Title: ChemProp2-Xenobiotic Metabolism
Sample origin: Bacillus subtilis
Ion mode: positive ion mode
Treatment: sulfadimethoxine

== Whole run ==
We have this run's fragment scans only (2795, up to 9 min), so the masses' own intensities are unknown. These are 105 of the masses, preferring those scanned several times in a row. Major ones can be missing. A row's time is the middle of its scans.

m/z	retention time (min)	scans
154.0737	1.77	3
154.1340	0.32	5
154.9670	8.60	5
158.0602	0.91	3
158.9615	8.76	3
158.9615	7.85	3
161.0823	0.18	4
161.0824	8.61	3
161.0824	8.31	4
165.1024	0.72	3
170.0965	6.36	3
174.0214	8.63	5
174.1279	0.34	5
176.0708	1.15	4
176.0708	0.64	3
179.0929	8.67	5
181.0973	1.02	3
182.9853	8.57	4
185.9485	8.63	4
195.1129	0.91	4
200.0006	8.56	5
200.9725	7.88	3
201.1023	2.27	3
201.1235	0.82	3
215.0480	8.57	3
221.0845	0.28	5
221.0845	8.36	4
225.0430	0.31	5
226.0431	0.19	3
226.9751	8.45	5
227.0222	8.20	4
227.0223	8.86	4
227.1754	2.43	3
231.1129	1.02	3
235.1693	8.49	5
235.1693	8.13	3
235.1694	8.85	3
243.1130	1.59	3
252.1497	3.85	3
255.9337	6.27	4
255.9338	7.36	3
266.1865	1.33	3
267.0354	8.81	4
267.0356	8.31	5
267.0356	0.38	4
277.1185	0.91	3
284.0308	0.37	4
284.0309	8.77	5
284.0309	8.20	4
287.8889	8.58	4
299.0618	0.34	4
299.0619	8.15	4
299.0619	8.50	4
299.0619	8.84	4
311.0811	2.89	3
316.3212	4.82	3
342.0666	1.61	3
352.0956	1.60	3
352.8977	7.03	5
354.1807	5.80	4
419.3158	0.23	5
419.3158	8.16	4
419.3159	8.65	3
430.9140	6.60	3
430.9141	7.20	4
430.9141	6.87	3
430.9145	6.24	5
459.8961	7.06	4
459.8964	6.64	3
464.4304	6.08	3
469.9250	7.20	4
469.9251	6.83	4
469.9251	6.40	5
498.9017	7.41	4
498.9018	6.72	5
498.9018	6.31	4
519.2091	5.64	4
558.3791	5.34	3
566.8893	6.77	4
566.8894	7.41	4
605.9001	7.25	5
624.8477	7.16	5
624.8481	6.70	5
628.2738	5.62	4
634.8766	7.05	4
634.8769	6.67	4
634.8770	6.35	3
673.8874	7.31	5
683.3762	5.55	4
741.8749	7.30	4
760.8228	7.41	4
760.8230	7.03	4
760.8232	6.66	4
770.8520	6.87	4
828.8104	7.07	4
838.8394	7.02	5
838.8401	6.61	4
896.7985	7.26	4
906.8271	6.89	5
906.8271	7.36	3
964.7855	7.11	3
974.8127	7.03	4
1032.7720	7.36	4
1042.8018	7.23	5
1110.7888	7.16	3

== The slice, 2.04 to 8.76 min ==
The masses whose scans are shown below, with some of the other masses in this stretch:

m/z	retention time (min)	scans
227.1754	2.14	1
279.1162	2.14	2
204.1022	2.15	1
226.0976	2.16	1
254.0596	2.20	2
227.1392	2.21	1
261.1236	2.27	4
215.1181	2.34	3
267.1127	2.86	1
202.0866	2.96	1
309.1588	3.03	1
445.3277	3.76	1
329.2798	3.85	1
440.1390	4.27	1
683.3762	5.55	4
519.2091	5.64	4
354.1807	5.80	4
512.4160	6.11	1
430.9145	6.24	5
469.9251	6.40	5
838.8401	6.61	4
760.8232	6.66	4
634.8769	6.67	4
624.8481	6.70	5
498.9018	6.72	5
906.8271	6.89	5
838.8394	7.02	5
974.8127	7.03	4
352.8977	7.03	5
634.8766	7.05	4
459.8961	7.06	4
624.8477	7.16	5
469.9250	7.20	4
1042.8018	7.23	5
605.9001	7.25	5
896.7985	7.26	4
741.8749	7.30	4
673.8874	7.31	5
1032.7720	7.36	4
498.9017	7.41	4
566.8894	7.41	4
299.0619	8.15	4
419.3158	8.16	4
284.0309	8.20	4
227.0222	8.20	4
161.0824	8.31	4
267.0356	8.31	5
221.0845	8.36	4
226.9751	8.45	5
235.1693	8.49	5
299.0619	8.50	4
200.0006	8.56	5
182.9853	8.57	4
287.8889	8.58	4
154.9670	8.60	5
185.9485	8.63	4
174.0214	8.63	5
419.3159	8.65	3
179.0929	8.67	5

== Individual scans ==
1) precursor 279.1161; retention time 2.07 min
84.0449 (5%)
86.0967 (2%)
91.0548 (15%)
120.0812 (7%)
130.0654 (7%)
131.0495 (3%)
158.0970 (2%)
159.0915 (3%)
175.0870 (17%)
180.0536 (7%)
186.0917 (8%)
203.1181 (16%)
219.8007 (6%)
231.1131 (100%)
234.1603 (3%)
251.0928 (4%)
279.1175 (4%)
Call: Likely formula C14H18N2O2S ([M+H]+, ion C14H19N2O2S+). Class: Carboxylic acids and derivatives.
Peaks: 84.0449 C4H6NO+ (loss of C10H13NOS); 91.0548 C7H7+ (loss of C7H12N2O2S); 120.0812 C8H10N+ (loss of C6H9NO2S); 130.0654 C9H8N+ (loss of C5H11NO2S); 175.0870 C10H11N2O+ (loss of C4H8OS); 186.0917 C12H12NO+ (loss of C2H7NOS); 203.1181 C12H15N2O+ (loss of C2H4OS); 231.1131 C13H15N2O2+ (loss of CH4S); 279.1175 precursor
Chance of each structure for C14H18N2O2S [M+H]+: 3-benzyl-6-(2-methylsulfanylethyl)piperazine-2,5-dione, CSCCC1NC(=O)C(Cc2ccccc2)NC1=O (in silico), p=21%; not listed, p=79%

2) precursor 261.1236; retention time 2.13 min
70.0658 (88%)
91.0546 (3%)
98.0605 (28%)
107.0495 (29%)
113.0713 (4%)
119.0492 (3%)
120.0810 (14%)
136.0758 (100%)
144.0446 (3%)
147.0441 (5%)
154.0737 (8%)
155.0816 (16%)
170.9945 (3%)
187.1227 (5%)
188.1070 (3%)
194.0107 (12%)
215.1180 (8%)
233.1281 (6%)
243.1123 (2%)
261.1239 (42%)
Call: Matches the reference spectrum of cyclo(tyrosyl-prolyl). Formula C14H16N2O3, ion [M+H]+, structure C1CCC2C(O)=NC(Cc3ccc(O)cc3)C(=O)N12. A positional isomer or stereoisomer could give the same spectrum.
Peaks: 70.0658 C4H8N+ pyrrolinium (proline/pyrrolidine immonium); 98.0605 C5H8NO+ (loss of C9H9NO2); 107.0495 C7H7O+ hydroxybenzyl; 113.0713 C5H9N2O+ (loss of C9H8O2); 119.0492 C8H7O+ (loss of C6H10N2O2); 136.0758 C8H10NO+ tyrosine immonium; 147.0441 C9H7O2+ (loss of C5H10N2O); 155.0816 C7H11N2O2+ from *C1N=C(O)C2CCCN2C1=O; 188.1070 C12H14NO+ (loss of C2H3NO2); 233.1281 C13H17N2O2+ (loss of CO); 261.1239 precursor

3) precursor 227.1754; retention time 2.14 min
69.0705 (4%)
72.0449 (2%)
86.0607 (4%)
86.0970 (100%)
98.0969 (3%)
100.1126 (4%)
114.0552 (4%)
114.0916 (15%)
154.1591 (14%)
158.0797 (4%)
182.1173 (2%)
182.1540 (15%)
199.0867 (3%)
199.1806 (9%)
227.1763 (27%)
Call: Composition C12H23N2O2+; not identified further. Class: Carboxylic acids and derivatives.
Peaks: 86.0607 C4H8NO+ (loss of C8H15NO); 86.0970 C5H12N+ (loss of C7H11NO2); 100.1126 C6H14N+ (loss of C6H9NO2); 114.0916 C6H12NO+ (loss of C6H11NO); 154.1591 C10H20N+ (loss of C2H3NO2); 182.1540 C11H20NO+ (loss of CH3NO); 199.1806 C11H23N2O+ (loss of CO); 227.1763 precursor

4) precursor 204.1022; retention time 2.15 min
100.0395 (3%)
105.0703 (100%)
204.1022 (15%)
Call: Composition C12H14NO2+; not identified further.
Peaks: 105.0703 C8H9+ (loss of C4H5NO2); 204.1022 precursor

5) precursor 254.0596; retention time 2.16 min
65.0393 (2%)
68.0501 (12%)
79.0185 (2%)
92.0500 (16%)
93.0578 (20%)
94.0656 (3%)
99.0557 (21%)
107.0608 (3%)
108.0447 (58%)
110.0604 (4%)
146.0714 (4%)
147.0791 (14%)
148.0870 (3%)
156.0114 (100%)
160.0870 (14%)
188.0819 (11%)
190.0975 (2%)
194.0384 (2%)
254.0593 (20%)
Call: Likely formula C10H11N3O3S ([M+H]+, ion C10H12N3O3S+).
Peaks: 68.0501 C4H6N+ (loss of C6H6N2O3S); 92.0500 C6H6N+ (loss of C4H6N2O3S); 93.0578 C6H7N+•; 99.0557 C4H7N2O+ (loss of C6H5NO2S); 108.0447 C6H6NO+ (loss of C4H6N2O2S); 147.0791 C8H9N3+•; 156.0114 C6H6NO2S+ (loss of C4H6N2O); 160.0870 C9H10N3+ (loss of CH2O3S); 188.0819 C10H10N3O+ (loss of H2O2S); 254.0593 precursor

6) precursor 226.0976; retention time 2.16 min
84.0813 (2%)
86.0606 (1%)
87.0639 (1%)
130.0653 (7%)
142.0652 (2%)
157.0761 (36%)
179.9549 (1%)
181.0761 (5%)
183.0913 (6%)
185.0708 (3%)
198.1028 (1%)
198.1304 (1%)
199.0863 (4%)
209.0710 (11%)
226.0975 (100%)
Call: Likely formula C13H11N3O ([M+H]+, ion C13H12N3O+).
Peaks: 130.0653 C9H8N+ (loss of C4H4N2O); 142.0652 C10H8N+ (loss of C3H4N2O); 157.0761 C10H9N2+ (loss of C3H3NO); 181.0761 C12H9N2+ (loss of CH3NO); 183.0913 C12H11N2+ (loss of HNCO); 185.0708 C11H9N2O+ (loss of C2H3N); 199.0863 C12H11N2O+ (loss of HCN); 209.0710 C13H9N2O+ (loss of NH3); 226.0975 precursor
Chance of each structure for C13H11N3O [M+H]+: 5-[(Z)-indol-3-ylidenemethyl]-2-methyl-1H-imidazol-4-ol, Cc1nc(O)c(C=C2C=Nc3ccccc32)[nH]1, p=48%; 5-(indol-2-ylidenemethyl)-2-methyl-1H-imidazol-4-ol, Cc1nc(O)c(C=C2C=c3ccccc3=N2)[nH]1, p=17%; not listed, p=35%

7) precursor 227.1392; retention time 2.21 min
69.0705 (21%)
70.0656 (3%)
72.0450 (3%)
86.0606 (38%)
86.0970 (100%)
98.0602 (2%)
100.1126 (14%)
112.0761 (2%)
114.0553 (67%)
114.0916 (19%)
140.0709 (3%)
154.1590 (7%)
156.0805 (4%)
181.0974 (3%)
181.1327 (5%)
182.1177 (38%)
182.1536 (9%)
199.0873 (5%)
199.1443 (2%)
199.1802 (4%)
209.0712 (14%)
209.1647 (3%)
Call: Likely formula C11H18N2O3 ([M+H]+, ion C11H19N2O3+). Class: Carboxylic acids and derivatives.
Peaks: 69.0705 C5H9+ (loss of C6H10N2O3); 86.0606 C4H8NO+ (loss of C7H11NO2); 86.0970 C5H12N+ (loss of C6H7NO3); 100.1126 C6H14N+ (loss of C5H5NO3); 114.0553 C5H8NO2+ (loss of C6H11NO); 114.0916 C6H12NO+ (loss of C5H7NO2); 156.0805 C11H10N+; 182.1177 C10H16NO2+ (loss of CH3NO)
Chance of each structure for C11H18N2O3 [M+H]+: cyclo(L-Leu-L-4-Hyp), CC(C)CC1NC(=O)C2CC(O)CN2C1=O, p=15%; CC(C)CC1NC(=O)C2C(O)CCN2C1=O, p=11%; CCC(C)C1NC(=O)C2CC(O)CN2C1=O, p=6%; CCC(C)C1NC(=O)C2C(O)CCN2C1=O, p=4%; CC(C)CC1N=C(O)C2CCC(O)N2C1=O, p=3%; not listed, p=61%

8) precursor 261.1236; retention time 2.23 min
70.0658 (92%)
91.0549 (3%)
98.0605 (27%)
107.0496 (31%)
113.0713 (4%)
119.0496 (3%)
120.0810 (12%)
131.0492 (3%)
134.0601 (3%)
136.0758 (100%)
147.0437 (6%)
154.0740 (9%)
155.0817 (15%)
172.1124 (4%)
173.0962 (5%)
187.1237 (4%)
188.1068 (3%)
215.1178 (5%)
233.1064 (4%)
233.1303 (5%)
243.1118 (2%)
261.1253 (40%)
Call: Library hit: cyclo(tyrosyl-prolyl); C14H16N2O3; [M+H]+; O=C1C(Cc2ccc(O)cc2)N=C(O)C2CCCN12.
Peaks: 70.0658 C4H8N+ pyrrolinium (proline/pyrrolidine immonium); 98.0605 C5H8NO+ (loss of C9H9NO2); 107.0496 C7H7O+ hydroxybenzyl; 113.0713 C5H9N2O+ (loss of C9H8O2); 119.0496 C8H7O+ (loss of C6H10N2O2); 136.0758 C8H10NO+ tyrosine immonium; 147.0437 C9H7O2+ (loss of C5H10N2O); 155.0817 C7H11N2O2+ from *C1N=C(O)C2CCCN2C1=O; 188.1068 C12H14NO+ (loss of C2H3NO2); 261.1253 precursor

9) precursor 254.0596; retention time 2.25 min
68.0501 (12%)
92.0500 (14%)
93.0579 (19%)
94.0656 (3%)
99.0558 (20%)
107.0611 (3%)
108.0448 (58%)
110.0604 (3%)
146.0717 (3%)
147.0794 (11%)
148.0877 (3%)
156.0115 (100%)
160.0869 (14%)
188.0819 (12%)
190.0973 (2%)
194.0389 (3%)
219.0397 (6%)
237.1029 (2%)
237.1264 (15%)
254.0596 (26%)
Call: Likely formula C10H11N3O3S ([M+H]+, ion C10H12N3O3S+). Class: Benzene and substituted derivatives.
Peaks: 68.0501 C4H6N+ (loss of C6H6N2O3S); 92.0500 C6H6N+ (loss of C4H6N2O3S); 93.0579 C6H7N+•; 99.0558 C4H7N2O+ (loss of C6H5NO2S); 108.0448 C6H6NO+ (loss of C4H6N2O2S); 147.0794 C8H9N3+•; 156.0115 C6H6NO2S+ (loss of C4H6N2O); 160.0869 C9H10N3+ (loss of CH2O3S); 188.0819 C10H10N3O+ (loss of H2O2S); 254.0596 precursor

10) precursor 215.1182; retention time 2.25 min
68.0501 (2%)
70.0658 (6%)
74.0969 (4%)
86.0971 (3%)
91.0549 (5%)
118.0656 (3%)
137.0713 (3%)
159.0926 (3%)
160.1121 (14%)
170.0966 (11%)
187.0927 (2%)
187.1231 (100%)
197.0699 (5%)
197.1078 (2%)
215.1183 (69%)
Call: Composition C13H15N2O+; not identified further. May be an in-source fragment.
Peaks: 70.0658 C4H8N+ (loss of C9H7NO); 91.0549 C7H7+ (loss of C6H8N2O); 160.1121 C11H14N+ (loss of C2HNO); 170.0966 C12H12N+ (loss of CH3NO); 187.1231 C12H15N2+ (loss of CO); 215.1183 precursor

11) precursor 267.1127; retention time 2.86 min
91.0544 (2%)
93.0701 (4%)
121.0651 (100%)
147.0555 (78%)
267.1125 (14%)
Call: Likely formula C16H14N2O2 ([M+H]+, ion C16H15N2O2+).
Peaks: 93.0701 C7H9+ (loss of C9H6N2O2); 121.0651 C8H9O+ (loss of C8H6N2O); 147.0555 C8H7N2O+ (loss of C8H8O); 267.1125 precursor
Chance of each structure for C16H14N2O2 [M+H]+: O=c1c2ccccc2ncn1CCc1ccc(O)cc1 (in silico), p=14%; 3-[2-(4-hydroxyphenyl)ethylimino]-1H-indol-2-one, O=C1Nc2ccccc2C1=NCCc1ccc(O)cc1, p=6%; 4-(2-quinazolin-4-yloxyethyl)phenol, Oc1ccc(CCOc2ncnc3ccccc23)cc1, p=4%; not listed, p=76%

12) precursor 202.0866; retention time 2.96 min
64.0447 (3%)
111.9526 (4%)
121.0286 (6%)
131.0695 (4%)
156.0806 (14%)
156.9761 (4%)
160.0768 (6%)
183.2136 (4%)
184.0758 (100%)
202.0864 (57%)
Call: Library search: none. Tentative formulas, best first: C12H12NO2+, score 0.95. If right, neutral C12H11NO2, [M+H]+. Assuming C12H12NO2+: peaks explained: 184.0758 C12H10NO+, 160.0768 C10H10NO+, 156.0806 C11H10N+, 121.0286 C7H5O2+. Losses from the precursor: H2O to 184.0758, CH2O2 to 156.0806.

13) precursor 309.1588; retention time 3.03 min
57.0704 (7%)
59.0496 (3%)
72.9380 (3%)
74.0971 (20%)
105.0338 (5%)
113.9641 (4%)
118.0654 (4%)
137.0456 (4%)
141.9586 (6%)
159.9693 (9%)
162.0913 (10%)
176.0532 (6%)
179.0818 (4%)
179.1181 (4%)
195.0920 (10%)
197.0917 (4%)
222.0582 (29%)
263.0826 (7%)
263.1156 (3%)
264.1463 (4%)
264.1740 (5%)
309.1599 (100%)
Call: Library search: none. No formula scored well. Fragments with one fitting formula: 162.0913 C10H12NO+, 118.0654 C8H8N+, 59.0496 C3H7O+, 57.0704 C4H9+.

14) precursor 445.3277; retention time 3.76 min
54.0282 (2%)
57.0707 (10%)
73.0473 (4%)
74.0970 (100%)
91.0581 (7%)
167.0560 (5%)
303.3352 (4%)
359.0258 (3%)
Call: Tentative composition C23H45N2O6+. This ion alone may not settle the call.
Peaks: 57.0707 C4H9+; 74.0970 C4H12N+; 167.0560 C5H11O6+

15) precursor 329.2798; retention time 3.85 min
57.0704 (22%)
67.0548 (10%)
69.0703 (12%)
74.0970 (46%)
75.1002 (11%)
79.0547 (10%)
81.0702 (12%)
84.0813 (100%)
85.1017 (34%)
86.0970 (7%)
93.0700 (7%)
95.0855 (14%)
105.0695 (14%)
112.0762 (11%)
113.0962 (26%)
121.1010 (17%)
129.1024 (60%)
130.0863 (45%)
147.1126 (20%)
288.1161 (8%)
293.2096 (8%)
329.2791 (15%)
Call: Likely formula C18H36N2O3 ([M+H]+, ion C18H37N2O3+). Class: Carboxylic acids and derivatives.
Peaks: 57.0704 C4H9+; 67.0548 C5H7+; 69.0703 C5H9+; 74.0970 C4H12N+; 79.0547 C6H7+; 81.0702 C6H9+; 84.0813 C5H10N+; 85.1017 C6H13+; 86.0970 C5H12N+; 93.0700 C7H9+; 95.0855 C7H11+; 105.0695 C8H9+; 112.0762 C6H10NO+; 113.0962 C7H13O+; 121.1010 C9H13+; 129.1024 C6H13N2O+; 130.0863 C6H12NO2+ (loss of C12H25NO); 147.1126 C6H15N2O2+ (loss of C12H22O); 329.2791 precursor
Chance of each structure for C18H36N2O3 [M+H]+: Lys-C12:0, CCCCCCCCCCCC(=O)NC(CCCCN)C(=O)O, p=28%; Lauroyl Lysine, CCCCCCCCCCCC(=O)NCCCCC(N)C(=O)O, p=5%; not listed, p=67%

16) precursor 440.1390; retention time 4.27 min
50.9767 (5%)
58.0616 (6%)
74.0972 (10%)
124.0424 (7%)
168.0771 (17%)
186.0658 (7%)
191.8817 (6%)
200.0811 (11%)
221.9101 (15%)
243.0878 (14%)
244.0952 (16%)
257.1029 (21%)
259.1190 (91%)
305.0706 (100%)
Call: Tentative composition C21H22N5O4S+.
Peaks: 74.0972 C4H12N+; 124.0424 C3H10NO2S+; 168.0771 C7H10N3O2+; 243.0878 C12H11N4O2+ (loss of C9H11NO2S); 244.0952 C12H12N4O2+•; 257.1029 C13H13N4O2+ (loss of C8H9NO2S); 259.1190 C13H15N4O2+ (loss of C8H7NO2S); 305.0706 C13H13N4O3S+ (loss of C8H9NO)

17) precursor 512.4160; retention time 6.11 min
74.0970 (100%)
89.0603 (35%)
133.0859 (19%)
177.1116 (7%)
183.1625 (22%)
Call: Tentative composition C26H58NO8+.
Peaks: 89.0603 C4H9O2+; 133.0859 C6H13O3+; 177.1116 C8H17O4+

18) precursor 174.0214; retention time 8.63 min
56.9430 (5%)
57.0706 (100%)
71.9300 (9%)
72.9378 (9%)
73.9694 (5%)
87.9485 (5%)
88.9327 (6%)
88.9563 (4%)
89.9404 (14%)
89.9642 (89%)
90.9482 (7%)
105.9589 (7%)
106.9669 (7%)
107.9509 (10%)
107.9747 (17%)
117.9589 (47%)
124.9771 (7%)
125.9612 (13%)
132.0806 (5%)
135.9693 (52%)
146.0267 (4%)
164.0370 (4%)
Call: Reads as inorganic or metal-containing ion.

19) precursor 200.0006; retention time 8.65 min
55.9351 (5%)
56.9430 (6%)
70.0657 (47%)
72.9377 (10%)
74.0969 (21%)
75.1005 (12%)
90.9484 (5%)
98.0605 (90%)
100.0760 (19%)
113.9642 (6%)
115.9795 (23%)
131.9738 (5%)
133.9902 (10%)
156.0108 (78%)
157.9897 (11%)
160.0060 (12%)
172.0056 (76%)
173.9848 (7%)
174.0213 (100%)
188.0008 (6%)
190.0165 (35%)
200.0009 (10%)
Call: Reads as iron adduct ion (FeC6H10NO3+).

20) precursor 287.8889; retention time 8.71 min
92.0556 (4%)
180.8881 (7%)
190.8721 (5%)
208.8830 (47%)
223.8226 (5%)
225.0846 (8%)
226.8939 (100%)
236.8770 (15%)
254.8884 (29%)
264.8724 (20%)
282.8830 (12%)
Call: Reads as inorganic or metal-containing ion.

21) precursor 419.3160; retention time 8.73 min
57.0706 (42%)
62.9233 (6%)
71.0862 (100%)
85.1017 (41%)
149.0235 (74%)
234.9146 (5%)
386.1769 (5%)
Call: Likely formula C26H42O4 ([M+H]+, ion C26H43O4+). Class: Benzene and substituted derivatives.
Peaks: 57.0706 C4H9+; 71.0862 C5H11+; 85.1017 C6H13+; 149.0235 C8H5O3+

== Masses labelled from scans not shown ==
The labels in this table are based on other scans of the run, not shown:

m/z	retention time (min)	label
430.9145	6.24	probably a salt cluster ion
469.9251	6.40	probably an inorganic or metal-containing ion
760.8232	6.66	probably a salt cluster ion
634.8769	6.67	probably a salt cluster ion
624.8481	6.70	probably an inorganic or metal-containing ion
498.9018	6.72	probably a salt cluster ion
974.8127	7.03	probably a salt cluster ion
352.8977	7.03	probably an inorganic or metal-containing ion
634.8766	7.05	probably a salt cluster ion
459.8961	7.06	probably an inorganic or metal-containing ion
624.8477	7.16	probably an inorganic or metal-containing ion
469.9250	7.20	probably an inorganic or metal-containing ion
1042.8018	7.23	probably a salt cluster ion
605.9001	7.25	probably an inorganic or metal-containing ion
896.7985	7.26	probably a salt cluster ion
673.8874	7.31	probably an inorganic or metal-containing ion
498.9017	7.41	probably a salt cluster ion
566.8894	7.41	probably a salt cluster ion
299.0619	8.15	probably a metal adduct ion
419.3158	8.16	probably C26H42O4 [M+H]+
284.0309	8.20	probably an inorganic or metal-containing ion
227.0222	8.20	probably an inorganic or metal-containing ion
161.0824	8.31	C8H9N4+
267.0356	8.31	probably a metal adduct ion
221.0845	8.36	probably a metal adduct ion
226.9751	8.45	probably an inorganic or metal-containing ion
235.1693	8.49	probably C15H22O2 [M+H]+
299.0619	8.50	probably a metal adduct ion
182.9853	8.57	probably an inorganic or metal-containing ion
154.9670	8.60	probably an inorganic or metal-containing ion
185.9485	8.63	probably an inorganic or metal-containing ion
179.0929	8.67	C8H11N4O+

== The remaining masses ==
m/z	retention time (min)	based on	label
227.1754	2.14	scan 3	C12H23N2O2+
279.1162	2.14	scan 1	probably C14H18N2O2S [M+H]+
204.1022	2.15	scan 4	C12H14NO2+
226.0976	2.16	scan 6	probably C13H11N3O [M+H]+
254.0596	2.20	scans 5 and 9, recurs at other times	probably C10H11N3O3S [M+H]+ (perhaps background, or a peak's tail)
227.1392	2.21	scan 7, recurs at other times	probably C11H18N2O3 [M+H]+ (perhaps background, or a peak's tail)
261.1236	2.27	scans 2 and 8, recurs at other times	putatively cyclo(tyrosyl-prolyl), C14H16N2O3 [M+H]+ (perhaps background, or a peak's tail)
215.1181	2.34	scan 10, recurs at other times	C13H15N2O+ (perhaps background, or a peak's tail)
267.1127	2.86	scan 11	probably C16H14N2O2 [M+H]+
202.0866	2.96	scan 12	no label
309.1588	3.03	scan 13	no label
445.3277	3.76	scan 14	tentatively C23H45N2O6+
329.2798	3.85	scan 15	probably C18H36N2O3 [M+H]+
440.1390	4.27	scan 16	tentatively C21H22N5O4S+
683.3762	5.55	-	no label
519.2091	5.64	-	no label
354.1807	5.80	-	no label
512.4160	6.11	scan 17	tentatively C26H58NO8+
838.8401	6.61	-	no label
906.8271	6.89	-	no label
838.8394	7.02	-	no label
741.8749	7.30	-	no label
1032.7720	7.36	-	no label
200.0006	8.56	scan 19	probably an iron adduct ion
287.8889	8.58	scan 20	probably an inorganic or metal-containing ion
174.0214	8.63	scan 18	probably an inorganic or metal-containing ion
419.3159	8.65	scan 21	probably C26H42O4 [M+H]+